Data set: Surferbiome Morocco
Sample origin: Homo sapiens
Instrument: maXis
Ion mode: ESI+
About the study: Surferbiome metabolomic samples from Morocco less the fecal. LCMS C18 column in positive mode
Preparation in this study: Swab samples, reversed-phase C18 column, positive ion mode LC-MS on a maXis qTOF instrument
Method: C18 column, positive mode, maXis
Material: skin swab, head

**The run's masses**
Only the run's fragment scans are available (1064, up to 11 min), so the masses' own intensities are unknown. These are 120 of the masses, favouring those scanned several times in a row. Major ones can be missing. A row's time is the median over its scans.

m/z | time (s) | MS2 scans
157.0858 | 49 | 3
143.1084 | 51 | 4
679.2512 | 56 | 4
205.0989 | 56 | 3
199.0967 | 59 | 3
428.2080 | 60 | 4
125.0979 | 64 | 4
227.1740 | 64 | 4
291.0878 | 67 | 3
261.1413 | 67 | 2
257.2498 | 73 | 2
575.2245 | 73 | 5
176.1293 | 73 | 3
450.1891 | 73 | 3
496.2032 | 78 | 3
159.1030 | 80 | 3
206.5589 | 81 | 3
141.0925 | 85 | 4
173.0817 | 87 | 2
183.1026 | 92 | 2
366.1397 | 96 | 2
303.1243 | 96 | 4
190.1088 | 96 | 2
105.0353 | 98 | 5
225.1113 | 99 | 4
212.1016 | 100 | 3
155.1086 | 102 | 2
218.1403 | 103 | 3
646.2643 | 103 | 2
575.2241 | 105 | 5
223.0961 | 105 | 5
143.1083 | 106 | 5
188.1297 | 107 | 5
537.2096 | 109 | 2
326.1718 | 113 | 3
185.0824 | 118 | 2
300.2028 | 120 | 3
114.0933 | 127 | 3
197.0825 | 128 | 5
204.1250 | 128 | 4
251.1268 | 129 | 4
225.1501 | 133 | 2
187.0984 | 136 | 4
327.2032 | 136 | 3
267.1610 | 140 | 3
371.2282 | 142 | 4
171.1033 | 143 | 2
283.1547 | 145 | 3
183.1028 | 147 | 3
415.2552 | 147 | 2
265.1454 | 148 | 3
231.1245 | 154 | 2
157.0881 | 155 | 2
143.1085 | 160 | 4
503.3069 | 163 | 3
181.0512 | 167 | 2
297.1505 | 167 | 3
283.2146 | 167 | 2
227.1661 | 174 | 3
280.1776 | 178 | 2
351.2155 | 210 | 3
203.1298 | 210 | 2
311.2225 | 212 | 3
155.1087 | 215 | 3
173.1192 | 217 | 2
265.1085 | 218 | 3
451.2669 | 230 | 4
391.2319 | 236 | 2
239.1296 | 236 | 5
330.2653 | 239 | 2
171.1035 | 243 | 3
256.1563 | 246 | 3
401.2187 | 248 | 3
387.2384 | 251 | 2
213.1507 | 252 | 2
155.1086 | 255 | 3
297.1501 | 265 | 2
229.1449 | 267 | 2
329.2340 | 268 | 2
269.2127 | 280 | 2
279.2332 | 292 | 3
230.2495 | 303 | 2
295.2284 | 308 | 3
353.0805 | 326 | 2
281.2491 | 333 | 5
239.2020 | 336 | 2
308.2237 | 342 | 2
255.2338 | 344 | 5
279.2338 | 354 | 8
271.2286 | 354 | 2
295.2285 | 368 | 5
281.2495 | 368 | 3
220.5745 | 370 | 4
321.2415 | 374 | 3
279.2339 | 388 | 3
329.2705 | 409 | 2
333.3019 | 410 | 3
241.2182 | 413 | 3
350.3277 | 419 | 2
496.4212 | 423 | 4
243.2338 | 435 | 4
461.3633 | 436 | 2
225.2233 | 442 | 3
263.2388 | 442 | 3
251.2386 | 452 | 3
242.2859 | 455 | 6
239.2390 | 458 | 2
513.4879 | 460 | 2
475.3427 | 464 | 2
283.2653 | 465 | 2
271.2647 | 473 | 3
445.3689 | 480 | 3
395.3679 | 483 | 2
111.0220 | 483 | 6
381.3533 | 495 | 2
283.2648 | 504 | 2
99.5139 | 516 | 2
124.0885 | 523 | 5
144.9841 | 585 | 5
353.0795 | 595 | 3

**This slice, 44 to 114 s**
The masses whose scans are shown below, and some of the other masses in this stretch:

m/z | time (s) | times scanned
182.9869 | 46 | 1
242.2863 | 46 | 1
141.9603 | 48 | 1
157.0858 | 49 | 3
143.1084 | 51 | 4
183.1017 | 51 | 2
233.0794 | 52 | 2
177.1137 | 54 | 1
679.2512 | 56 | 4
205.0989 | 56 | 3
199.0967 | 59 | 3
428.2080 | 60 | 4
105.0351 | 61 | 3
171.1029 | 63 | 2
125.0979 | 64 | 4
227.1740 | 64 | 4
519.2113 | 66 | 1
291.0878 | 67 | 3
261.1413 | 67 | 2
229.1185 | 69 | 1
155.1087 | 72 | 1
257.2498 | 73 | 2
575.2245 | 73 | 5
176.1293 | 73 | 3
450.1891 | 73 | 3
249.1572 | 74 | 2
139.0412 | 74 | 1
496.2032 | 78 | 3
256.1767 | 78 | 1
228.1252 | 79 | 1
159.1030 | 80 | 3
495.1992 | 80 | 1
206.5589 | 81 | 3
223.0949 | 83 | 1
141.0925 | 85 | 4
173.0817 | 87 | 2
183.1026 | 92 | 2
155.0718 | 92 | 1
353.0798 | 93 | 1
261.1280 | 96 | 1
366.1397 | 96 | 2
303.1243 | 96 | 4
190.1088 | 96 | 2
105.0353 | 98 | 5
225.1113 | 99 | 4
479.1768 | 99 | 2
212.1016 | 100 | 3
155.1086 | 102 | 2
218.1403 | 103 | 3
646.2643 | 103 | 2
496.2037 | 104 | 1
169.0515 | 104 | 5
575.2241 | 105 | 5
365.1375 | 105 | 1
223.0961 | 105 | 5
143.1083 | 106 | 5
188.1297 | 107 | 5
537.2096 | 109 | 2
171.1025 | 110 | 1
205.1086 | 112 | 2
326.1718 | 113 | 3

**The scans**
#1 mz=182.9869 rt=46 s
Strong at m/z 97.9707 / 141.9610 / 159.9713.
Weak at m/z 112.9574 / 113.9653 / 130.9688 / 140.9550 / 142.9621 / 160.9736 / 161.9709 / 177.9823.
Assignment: Reads as inorganic or metal-containing ion. Estimated probability 0.80.

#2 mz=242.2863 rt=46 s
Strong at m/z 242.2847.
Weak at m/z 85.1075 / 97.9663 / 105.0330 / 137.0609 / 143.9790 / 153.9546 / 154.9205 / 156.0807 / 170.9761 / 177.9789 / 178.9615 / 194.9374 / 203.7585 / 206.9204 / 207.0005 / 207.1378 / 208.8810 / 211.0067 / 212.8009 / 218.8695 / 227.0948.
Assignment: Best ion formula, uncertain: C16H36N+.

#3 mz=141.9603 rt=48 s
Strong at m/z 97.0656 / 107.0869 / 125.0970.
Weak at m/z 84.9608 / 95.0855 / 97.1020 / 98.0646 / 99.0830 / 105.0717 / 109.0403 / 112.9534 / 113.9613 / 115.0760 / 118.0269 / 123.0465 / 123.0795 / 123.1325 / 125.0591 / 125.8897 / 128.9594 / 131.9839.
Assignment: No confident match or formula.

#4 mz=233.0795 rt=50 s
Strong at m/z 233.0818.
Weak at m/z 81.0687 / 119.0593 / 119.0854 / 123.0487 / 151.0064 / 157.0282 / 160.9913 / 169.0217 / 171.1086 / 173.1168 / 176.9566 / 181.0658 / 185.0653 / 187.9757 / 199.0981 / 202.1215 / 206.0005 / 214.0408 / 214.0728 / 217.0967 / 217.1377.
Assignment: Best ion formula, uncertain: C11H14NaO4+. This scan alone may not settle the call. Some main peaks are unassigned, so the spectrum may be mixed.

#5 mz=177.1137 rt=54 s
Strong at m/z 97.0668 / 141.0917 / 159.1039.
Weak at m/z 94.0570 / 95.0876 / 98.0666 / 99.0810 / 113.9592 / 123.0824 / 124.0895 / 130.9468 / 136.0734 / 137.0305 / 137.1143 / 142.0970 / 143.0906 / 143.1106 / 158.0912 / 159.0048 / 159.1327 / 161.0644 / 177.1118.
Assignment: Likely formula C8H16O4 ([M+H]+, ion C8H17O4+). This scan alone may not settle the call. Estimated probability 0.89.
Annotated peaks: 95.0876 C7H11+; 97.0668 C6H9O+; 99.0810 C6H11O+ (C2H6O3 lost); 123.0824 C8H11O+ (3 H2O lost); 141.0917 C8H13O2+ (2 H2O lost); 159.1039 C8H15O3+ (H2O lost); 177.1118 precursor

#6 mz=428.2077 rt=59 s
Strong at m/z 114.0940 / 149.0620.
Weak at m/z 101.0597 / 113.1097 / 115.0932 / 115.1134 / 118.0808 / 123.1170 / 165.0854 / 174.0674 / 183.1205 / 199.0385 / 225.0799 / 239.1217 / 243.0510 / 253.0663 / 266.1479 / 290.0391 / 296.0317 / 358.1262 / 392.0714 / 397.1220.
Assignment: Small ions: 114.0940 C6H12NO+, 113.1097 C6H13N2+.

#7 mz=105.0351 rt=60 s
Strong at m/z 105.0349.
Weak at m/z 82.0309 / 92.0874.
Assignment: Best ion formula, uncertain: C7H5O+. May be an in-source fragment.

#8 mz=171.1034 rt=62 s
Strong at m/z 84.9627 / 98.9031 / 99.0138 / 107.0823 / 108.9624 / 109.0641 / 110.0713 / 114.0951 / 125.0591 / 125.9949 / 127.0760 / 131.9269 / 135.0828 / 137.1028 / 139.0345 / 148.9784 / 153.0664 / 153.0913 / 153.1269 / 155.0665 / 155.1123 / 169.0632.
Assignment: Best ion formula, uncertain: C9H15O3+. This scan alone may not settle the call.

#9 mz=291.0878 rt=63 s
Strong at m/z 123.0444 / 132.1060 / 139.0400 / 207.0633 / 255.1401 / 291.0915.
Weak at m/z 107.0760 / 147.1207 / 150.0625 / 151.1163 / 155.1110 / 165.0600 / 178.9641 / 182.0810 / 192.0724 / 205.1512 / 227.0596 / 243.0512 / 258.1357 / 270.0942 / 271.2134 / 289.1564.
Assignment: Best ion formula, uncertain: C15H15O6+. Some main peaks are unassigned, so the spectrum may be mixed.

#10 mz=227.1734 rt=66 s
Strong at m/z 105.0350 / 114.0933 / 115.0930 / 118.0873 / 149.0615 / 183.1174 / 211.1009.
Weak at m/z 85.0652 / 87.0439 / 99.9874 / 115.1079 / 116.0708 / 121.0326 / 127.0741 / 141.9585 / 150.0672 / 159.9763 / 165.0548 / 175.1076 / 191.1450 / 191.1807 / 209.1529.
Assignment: Possibly a dimer of the ion at 114.0933. Small ions: 118.0873 C5H12NO2+, 116.0708 C5H10NO2+, 87.0439 C4H7O2+.

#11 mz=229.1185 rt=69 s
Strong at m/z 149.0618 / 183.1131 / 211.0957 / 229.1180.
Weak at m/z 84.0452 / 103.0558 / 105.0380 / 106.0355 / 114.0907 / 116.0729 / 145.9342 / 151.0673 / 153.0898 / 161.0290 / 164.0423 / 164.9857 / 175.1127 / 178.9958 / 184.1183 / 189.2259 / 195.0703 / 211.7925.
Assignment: Neutral losses: CH2O2 to 183.1131. Small ions: 116.0729 C5H10NO2+.

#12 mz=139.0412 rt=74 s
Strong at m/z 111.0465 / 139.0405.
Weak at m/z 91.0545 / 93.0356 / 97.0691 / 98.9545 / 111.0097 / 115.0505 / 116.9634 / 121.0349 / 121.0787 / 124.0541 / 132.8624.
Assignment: Best ion formula, uncertain: C7H7O3+. This scan alone may not settle the call.

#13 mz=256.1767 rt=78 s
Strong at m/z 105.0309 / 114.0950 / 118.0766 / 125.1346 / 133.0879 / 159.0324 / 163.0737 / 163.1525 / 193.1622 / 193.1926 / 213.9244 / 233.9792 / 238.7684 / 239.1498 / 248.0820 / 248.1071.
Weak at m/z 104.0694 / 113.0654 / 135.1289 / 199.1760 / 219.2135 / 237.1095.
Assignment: Neutral losses: NH3 to 239.1498. Small ions: 125.1346 C9H17+.

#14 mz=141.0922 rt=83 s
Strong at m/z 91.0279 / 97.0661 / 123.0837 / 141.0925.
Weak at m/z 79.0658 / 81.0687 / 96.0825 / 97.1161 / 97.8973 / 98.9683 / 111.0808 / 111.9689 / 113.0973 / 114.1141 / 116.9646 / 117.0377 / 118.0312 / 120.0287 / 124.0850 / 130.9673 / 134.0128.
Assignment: Best ion formula, uncertain: C8H13O2+.

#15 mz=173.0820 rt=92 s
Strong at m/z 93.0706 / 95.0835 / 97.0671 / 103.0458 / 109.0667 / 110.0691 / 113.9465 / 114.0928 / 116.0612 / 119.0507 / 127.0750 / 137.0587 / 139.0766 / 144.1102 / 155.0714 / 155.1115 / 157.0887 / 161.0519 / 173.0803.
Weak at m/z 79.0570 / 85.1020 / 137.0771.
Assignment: Likely formula C8H12O4 ([M+H]+, ion C8H13O4+).

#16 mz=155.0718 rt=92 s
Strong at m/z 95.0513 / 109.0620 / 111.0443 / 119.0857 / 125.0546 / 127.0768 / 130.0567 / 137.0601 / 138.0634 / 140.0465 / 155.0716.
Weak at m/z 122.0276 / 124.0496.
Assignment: Likely formula C8H10O3 ([M+H]+, ion C8H11O3+). Estimated probability 0.74.
Annotated peaks: 95.0513 C6H7O+ (C2H4O2 lost); 111.0443 C6H7O2+ (C2H4O lost); 127.0768 C7H11O2+ (CO lost); 137.0601 C8H9O2+ (H2O lost); 155.0716 precursor

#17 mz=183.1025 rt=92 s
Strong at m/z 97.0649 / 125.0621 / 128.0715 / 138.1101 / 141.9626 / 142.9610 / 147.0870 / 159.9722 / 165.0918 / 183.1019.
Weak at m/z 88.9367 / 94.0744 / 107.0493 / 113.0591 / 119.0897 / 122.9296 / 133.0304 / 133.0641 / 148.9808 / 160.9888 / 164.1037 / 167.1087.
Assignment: Best ion formula, uncertain: C10H15O3+. Some main peaks are unassigned, so the spectrum may be mixed.

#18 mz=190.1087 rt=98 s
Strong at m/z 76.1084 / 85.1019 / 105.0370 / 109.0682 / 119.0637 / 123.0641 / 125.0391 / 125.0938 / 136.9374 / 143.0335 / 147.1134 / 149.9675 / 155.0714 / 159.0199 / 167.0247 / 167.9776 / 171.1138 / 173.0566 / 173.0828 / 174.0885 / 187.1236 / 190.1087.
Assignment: Best ion formula, uncertain: C8H16NO4+. Some main peaks are unassigned, so the spectrum may be mixed.

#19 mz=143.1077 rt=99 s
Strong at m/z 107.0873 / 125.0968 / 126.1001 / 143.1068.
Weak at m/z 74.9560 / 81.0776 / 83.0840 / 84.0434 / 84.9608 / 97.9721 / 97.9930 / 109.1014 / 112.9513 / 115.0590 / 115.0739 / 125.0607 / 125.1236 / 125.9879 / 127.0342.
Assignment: The ion is C8H15O2+.

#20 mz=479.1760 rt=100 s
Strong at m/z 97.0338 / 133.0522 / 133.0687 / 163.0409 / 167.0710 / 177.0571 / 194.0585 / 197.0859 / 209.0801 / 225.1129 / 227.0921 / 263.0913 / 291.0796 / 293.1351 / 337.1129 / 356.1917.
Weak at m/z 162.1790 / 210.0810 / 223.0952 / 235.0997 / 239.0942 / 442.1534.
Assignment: Best ion formula, uncertain: C20H31O13+. This scan alone may not settle the call.

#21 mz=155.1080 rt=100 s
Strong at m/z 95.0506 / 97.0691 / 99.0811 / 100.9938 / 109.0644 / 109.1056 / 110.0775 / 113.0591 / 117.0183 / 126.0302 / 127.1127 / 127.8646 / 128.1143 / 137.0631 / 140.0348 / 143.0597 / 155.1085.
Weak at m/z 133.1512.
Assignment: Best ion formula, uncertain: C9H15O2+.

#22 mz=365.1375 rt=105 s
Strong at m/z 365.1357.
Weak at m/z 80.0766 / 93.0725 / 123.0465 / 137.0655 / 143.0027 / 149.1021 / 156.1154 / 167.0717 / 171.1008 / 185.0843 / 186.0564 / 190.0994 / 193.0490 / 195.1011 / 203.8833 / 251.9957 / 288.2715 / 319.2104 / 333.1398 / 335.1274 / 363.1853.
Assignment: Best ion formula, uncertain: C20H22NaO5+. Another ion of the same compound would help confirm this.

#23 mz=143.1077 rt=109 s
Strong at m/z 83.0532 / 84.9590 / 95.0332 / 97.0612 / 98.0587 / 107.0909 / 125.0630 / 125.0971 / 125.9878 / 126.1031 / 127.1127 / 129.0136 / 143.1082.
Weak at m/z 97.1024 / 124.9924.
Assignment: Likely formula C8H14O2 ([M+H]+, ion C8H15O2+). Some main peaks are unassigned, so the spectrum may be mixed.

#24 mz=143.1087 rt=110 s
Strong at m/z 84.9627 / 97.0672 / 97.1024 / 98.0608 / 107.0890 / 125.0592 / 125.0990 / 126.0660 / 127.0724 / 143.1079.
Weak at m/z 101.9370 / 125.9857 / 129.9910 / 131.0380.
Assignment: Best ion formula, uncertain: C8H15O2+.

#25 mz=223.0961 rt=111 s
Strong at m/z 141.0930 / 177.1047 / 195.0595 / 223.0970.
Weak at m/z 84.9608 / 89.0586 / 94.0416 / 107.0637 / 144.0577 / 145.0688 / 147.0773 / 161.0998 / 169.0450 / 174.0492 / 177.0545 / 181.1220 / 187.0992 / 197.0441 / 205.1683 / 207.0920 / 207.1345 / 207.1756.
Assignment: Best ion formula, uncertain: C10H16NaO4+. Another ion of the same compound would help confirm this.

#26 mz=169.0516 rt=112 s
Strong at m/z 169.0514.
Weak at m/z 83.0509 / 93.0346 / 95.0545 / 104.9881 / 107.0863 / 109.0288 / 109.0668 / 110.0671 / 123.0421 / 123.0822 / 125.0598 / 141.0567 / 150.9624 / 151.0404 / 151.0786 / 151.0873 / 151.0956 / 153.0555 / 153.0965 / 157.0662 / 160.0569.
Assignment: Neutral losses: H2O to 151.0404, CO to 141.0567, C3H2O3 to 83.0509. Candidate ion formulas, none certain: C8H9O4+, score 0.74. The first would be C8H8O4 as [M+H]+. Under C8H9O4+: assigned ions: 151.0404 C8H7O3+, 141.0567 C7H9O3+, 125.0598 C7H9O2+, 109.0288 C6H5O2+, 93.0346 C6H5O+, 83.0509 C5H7O+.

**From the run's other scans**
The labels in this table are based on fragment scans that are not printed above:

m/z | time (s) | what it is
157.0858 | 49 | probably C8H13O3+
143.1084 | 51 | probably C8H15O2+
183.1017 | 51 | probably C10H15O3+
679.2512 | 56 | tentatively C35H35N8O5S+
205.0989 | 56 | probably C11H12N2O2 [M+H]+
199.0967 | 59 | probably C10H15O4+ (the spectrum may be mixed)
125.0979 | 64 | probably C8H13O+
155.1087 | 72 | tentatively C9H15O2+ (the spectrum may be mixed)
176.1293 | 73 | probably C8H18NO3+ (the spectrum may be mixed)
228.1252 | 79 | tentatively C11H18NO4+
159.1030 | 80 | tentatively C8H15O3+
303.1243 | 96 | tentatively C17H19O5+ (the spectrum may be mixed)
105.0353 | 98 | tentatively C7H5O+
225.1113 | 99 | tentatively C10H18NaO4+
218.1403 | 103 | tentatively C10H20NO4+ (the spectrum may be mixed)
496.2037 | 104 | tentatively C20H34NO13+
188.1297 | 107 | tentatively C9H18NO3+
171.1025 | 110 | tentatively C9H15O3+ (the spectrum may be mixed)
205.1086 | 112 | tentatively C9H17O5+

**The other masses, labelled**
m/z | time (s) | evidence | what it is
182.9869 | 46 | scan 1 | probably an inorganic or metal-containing ion
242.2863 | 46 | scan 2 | tentatively C16H36N+
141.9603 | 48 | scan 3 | unknown
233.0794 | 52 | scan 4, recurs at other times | tentatively C11H14NaO4+ (the spectrum may be mixed) (perhaps background, or a peak's tail)
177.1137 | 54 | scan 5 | probably C8H16O4 [M+H]+
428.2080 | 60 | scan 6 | unknown
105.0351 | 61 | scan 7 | tentatively C7H5O+
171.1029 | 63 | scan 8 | tentatively C9H15O3+
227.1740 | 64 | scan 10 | unknown
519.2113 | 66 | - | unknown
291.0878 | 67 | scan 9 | tentatively C15H15O6+ (the spectrum may be mixed)
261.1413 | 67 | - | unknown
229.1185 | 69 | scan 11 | unknown
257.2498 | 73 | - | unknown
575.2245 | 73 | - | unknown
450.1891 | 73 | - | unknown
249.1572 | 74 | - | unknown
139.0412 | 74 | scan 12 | tentatively C7H7O3+
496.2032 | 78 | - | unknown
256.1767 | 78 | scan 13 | unknown
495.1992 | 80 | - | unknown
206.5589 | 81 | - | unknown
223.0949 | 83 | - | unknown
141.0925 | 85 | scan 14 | tentatively C8H13O2+
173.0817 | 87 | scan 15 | probably C8H12O4 [M+H]+
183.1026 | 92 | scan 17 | tentatively C10H15O3+ (the spectrum may be mixed)
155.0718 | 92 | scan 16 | probably C8H10O3 [M+H]+
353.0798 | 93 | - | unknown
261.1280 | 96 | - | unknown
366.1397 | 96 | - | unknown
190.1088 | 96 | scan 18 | tentatively C8H16NO4+ (the spectrum may be mixed)
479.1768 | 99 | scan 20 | tentatively C20H31O13+
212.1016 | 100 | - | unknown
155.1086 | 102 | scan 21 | tentatively C9H15O2+
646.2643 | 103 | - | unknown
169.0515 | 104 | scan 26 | unknown
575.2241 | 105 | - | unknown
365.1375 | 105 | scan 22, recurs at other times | tentatively C20H22NaO5+ (perhaps background, or a peak's tail)
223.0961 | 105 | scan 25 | tentatively C10H16NaO4+
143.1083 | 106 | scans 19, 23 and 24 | probably C8H14O2 [M+H]+ (the spectrum may be mixed)
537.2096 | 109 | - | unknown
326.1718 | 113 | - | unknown